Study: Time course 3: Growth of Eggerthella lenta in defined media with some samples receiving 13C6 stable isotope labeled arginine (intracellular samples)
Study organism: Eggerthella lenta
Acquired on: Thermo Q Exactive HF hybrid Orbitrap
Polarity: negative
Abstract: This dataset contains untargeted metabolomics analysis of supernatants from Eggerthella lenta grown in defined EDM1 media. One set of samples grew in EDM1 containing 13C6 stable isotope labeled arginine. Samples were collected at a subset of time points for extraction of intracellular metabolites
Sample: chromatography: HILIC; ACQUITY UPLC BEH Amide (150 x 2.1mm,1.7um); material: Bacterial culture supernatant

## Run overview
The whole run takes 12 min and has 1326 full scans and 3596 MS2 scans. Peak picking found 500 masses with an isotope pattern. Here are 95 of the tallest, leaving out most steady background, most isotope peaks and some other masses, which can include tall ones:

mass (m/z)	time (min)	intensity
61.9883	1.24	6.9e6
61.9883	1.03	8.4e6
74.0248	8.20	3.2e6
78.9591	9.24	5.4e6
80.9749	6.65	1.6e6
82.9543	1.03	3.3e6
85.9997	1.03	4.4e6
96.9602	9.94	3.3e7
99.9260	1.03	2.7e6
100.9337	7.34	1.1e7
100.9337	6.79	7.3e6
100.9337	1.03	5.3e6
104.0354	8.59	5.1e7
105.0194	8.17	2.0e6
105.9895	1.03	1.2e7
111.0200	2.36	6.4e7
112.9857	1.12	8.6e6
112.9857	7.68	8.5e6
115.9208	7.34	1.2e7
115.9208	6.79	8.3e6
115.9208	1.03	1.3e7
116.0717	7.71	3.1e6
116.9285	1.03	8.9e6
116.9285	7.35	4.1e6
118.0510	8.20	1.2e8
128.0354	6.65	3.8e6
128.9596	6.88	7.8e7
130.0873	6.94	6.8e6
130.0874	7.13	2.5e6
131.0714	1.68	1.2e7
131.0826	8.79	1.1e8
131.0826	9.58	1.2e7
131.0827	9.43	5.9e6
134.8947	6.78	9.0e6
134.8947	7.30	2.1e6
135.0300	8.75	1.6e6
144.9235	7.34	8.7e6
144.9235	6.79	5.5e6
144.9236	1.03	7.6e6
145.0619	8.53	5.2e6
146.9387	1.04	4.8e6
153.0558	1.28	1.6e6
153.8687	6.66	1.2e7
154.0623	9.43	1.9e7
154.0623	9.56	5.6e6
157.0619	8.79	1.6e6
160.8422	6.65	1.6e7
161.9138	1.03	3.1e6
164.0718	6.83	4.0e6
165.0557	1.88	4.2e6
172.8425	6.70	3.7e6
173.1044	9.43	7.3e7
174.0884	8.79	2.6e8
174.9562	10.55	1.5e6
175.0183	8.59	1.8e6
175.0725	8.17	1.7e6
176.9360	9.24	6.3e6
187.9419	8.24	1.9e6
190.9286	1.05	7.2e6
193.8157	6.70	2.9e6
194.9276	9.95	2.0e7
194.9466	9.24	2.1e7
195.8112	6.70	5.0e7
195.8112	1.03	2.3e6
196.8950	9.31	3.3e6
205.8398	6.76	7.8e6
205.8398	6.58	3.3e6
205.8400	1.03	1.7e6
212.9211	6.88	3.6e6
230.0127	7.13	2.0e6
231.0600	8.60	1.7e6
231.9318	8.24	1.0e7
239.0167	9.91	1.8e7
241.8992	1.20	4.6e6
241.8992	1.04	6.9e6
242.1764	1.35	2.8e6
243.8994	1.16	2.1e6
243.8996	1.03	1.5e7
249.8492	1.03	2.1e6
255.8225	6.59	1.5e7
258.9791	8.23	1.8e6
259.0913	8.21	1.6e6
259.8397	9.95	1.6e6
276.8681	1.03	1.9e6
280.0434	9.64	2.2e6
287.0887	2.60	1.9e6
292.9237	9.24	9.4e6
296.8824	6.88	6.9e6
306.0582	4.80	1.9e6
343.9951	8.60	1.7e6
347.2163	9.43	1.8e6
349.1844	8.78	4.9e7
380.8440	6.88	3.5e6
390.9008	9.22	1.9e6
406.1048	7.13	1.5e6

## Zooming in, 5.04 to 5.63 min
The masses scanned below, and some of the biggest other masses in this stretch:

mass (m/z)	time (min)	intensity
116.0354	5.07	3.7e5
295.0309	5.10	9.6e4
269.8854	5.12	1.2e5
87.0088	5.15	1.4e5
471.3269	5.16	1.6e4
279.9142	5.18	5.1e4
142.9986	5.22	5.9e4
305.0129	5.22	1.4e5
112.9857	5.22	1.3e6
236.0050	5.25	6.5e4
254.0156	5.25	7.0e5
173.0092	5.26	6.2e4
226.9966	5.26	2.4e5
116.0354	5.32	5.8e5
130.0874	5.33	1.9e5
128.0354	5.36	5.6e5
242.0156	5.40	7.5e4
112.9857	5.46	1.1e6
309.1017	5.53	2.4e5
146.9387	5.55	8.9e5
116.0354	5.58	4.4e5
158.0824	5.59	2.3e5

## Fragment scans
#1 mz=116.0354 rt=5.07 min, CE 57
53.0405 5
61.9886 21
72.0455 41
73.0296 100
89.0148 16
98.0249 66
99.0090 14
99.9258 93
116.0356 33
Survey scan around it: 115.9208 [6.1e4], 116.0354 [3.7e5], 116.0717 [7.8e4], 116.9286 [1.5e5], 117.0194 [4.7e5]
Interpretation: The ion is C4H6NO3-.
Assigned peaks: 72.0455: C3H6NO- (CO2 lost); 73.0296: C3H5O2- (HNCO lost); 98.0249: C4H4NO2- (H2O lost); 99.0090: C4H3O3- (NH3 lost); 116.0356: precursor

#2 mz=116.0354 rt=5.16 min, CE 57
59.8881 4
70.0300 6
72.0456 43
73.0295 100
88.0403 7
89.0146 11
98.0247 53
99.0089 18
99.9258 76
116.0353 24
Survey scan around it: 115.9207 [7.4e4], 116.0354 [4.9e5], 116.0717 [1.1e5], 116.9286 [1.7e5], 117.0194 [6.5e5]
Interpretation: The ion is C4H6NO3-.
Assigned peaks: 70.0300: C3H4NO- (CH2O2 lost); 72.0456: C3H6NO- (CO2 lost); 73.0295: C3H5O2- (HNCO lost); 88.0403: C3H6NO2- (CO lost); 98.0247: C4H4NO2- (H2O lost); 99.0089: C4H3O3- (NH3 lost); 116.0353: precursor

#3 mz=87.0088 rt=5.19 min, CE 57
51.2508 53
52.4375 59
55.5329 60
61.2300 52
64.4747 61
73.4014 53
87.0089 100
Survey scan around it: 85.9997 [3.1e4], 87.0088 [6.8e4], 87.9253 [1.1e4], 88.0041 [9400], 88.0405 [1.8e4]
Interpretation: Best ion formula, uncertain: C3H3O3-. This scan alone may not settle the call. Much of the strong signal is not assigned to this ion.

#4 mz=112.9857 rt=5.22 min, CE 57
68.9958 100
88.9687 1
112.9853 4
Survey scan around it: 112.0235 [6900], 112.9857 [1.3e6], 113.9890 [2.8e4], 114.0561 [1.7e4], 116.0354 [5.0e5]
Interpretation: Likely Trifluoroacetic acid, O=C(O)C(F)(F)F (C2HF3O2, [M-H]-). This scan alone may not settle the call.
Structure candidates for C2HF3O2 [M-H]-, most likely first: Trifluoroacetic acid, O=C(O)C(F)(F)F 0.76; none of these 0.24
Assigned peaks: 68.9958: CF3- (CO2 lost); 112.9853: precursor

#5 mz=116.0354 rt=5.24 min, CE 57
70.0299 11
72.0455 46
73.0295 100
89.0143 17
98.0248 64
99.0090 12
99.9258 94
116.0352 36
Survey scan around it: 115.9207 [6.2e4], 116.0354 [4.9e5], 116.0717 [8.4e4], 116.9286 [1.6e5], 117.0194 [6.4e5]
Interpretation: The ion is C4H6NO3-.
Assigned peaks: 70.0299: C3H4NO- (CH2O2 lost); 72.0455: C3H6NO- (CO2 lost); 73.0295: C3H5O2- (HNCO lost); 98.0248: C4H4NO2- (H2O lost); 99.0090: C4H3O3- (NH3 lost); 116.0352: precursor

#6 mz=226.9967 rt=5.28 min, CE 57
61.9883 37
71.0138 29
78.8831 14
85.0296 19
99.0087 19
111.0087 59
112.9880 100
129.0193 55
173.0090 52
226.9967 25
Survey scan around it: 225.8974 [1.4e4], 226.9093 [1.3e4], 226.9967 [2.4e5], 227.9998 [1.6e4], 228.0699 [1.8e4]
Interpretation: Best ion formula, uncertain: C6H8ClO7-. This scan alone may not settle the call.
Assigned peaks: 71.0138: C3H3O2-; 85.0296: C4H5O2-; 99.0087: C4H3O3-; 111.0087: C5H3O3-; 112.9880: C4HO4-; 129.0193: C5H5O4- (CH3ClO3 lost); 173.0090: C6H5O6-; 226.9967: precursor

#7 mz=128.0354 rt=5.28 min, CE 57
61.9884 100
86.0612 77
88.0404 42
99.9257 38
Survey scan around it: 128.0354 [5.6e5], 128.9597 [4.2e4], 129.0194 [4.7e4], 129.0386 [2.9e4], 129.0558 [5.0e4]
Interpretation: Best ion formula, uncertain: C5H6NO3-.

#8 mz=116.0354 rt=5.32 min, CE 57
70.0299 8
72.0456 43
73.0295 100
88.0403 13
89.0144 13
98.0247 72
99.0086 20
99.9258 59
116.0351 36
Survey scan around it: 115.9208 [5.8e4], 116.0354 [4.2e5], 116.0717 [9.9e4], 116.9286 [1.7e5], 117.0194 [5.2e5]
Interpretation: The ion is C4H6NO3-.
Assigned peaks: 70.0299: C3H4NO- (CH2O2 lost); 72.0456: C3H6NO- (CO2 lost); 73.0295: C3H5O2- (HNCO lost); 88.0403: C3H6NO2- (CO lost); 98.0247: C4H4NO2- (H2O lost); 99.0086: C4H3O3- (NH3 lost); 116.0351: precursor

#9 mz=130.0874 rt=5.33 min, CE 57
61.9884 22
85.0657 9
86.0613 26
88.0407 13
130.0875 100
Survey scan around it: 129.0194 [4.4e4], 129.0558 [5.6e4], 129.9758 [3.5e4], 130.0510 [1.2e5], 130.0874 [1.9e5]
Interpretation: The ion is C6H12NO2-.
Assigned peaks: 85.0657: C5H9O- (CH3NO lost); 86.0613: C4H8NO- (C2H4O lost); 88.0407: C3H6NO2- (C3H6 lost); 130.0875: precursor

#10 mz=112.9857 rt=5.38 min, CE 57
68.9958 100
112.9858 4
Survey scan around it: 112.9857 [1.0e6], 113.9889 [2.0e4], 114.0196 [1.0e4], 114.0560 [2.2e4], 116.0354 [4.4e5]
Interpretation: Ion C2F3O2-, likely [M-H]- of C2HF3O2; structure open. This scan alone may not settle the call.
Structure candidates for C2HF3O2 [M-H]-, most likely first: Trifluoroacetic acid, O=C(O)C(F)(F)F 0.45; 2,2-difluoro-2-hydroxyacetyl fluoride, O=C(F)C(O)(F)F 0.05; 3,3,4-trifluorodioxetane, FC1OOC1(F)F 0.03; none of these 0.47
Assigned peaks: 68.9958: CF3- (CO2 lost); 112.9858: precursor

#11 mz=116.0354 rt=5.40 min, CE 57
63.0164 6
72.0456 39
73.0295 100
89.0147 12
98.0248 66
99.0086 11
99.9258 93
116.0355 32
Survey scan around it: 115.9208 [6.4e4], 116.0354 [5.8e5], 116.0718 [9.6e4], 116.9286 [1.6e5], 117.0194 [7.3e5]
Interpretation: The ion is C4H6NO3-.
Assigned peaks: 72.0456: C3H6NO- (CO2 lost); 73.0295: C3H5O2- (HNCO lost); 98.0248: C4H4NO2- (H2O lost); 99.0086: C4H3O3- (NH3 lost); 116.0355: precursor

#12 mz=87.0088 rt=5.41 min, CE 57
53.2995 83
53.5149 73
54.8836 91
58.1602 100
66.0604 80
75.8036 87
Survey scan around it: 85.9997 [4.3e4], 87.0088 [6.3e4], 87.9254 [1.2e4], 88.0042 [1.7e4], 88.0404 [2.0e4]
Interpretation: Best ion formula, uncertain: C3H3O3-. This scan alone may not settle the call. Much of the strong signal is not assigned to this ion.

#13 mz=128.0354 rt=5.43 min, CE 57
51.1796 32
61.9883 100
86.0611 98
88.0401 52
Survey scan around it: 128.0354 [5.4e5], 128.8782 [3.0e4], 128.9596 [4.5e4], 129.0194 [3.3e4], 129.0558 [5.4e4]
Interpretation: Best ion formula, uncertain: C5H6NO3-.

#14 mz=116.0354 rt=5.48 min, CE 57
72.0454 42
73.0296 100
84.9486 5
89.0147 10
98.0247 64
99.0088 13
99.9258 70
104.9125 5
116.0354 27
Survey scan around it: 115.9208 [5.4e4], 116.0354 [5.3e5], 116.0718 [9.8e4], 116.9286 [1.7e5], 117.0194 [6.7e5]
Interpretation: The ion is C4H6NO3-.
Assigned peaks: 72.0454: C3H6NO- (CO2 lost); 73.0296: C3H5O2- (HNCO lost); 98.0247: C4H4NO2- (H2O lost); 99.0088: C4H3O3- (NH3 lost); 116.0354: precursor

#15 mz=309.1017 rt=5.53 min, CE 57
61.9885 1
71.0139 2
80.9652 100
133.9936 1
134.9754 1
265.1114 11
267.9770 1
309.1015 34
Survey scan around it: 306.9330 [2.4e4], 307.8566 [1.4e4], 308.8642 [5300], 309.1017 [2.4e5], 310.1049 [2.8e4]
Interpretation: Ion C12H21O7S-, likely [M-H]- of C12H22O7S; structure open. Class: Fatty Acyls.
Assigned peaks: 80.9652: HO3S-; 265.1114: C11H21O5S- (CO2 lost); 309.1015: precursor

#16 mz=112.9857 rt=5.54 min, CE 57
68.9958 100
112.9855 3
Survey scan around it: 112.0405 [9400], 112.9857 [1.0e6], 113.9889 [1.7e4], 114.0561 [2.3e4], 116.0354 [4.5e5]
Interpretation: [M-H]- of C2HF3O2; best candidate, uncertain: Trifluoroacetic acid, O=C(O)C(F)(F)F. Class: Carboxylic acids and derivatives. This scan alone may not settle the call.
Structure candidates for C2HF3O2 [M-H]-, most likely first: Trifluoroacetic acid, O=C(O)C(F)(F)F 0.59; 2,2-difluoro-2-hydroxyacetyl fluoride, O=C(F)C(O)(F)F 0.06; difluoromethyl carbonofluoridate, O=C(F)OC(F)F 0.04; none of these 0.31
Assigned peaks: 68.9958: CF3- (CO2 lost); 112.9855: precursor

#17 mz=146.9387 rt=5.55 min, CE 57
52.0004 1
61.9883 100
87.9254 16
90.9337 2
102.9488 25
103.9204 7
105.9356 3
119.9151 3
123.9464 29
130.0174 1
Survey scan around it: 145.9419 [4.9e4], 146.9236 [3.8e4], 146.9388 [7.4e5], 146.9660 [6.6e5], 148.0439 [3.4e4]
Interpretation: Reads as inorganic or metal-containing ion.

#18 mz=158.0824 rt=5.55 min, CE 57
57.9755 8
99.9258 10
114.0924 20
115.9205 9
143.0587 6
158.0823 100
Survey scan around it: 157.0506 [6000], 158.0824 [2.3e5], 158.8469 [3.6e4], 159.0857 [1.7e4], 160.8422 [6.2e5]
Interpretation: Ion C7H12NO3-, likely [M-H]- of C7H13NO3; structure open.

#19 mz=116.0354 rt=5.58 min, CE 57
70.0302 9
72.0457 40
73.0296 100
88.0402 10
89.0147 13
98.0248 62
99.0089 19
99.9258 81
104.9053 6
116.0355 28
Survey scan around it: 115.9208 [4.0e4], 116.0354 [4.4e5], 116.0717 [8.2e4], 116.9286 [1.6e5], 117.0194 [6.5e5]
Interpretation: The ion is C4H6NO3-.
Assigned peaks: 70.0302: C3H4NO- (CH2O2 lost); 72.0457: C3H6NO- (CO2 lost); 73.0296: C3H5O2- (HNCO lost); 88.0402: C3H6NO2- (CO lost); 98.0248: C4H4NO2- (H2O lost); 99.0089: C4H3O3- (NH3 lost); 116.0355: precursor

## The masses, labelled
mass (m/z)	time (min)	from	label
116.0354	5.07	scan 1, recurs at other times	C4H6NO3- (perhaps background, or a peak's tail)
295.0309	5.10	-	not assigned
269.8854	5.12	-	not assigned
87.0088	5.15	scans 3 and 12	tentatively C3H3O3- (the spectrum may be mixed)
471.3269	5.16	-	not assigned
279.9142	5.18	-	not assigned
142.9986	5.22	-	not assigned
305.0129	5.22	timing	probably [M+CF3COO]- of the molecule that gives 226.9966 (tentatively C6H8O7)
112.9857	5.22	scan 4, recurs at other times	likely Trifluoroacetic acid, C2HF3O2 [M-H]-, usually a lab contaminant (perhaps background, or a peak's tail)
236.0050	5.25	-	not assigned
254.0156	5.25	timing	probably [M+NO3]- of the molecule that gives 226.9966 (tentatively C6H8O7)
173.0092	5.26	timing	probably [M-H-H2O]- of the molecule that gives 226.9966 (tentatively C6H8O7)
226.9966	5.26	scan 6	tentatively C6H8ClO7-, which with 254.0156, 305.0129 and 173.0092 fits [M+Cl]- of C6H8O7
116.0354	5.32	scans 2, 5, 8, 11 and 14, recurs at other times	C4H6NO3- (perhaps background, or a peak's tail)
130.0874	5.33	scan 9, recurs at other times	C6H12NO2- (perhaps background, or a peak's tail)
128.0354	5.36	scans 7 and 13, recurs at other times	tentatively C5H6NO3- (perhaps background, or a peak's tail)
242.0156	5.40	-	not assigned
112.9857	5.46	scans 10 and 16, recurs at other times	tentatively Trifluoroacetic acid, C2HF3O2 [M-H]-, usually a lab contaminant (perhaps background, or a peak's tail)
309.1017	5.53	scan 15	probably C12H22O7S [M-H]-
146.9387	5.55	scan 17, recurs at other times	probably an inorganic or metal-containing ion (perhaps background, or a peak's tail)
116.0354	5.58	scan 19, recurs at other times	C4H6NO3- (perhaps background, or a peak's tail)
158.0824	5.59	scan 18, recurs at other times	probably C7H13NO3 [M-H]- (perhaps background, or a peak's tail)

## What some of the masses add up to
- At 5.26 min, 4 masses probably come from one molecule, C6H8O7: 226.9966 [M+Cl]-, 254.0156 [M+NO3]-, 305.0129 [M+CF3COO]- and 173.0092 [M-H-H2O]-.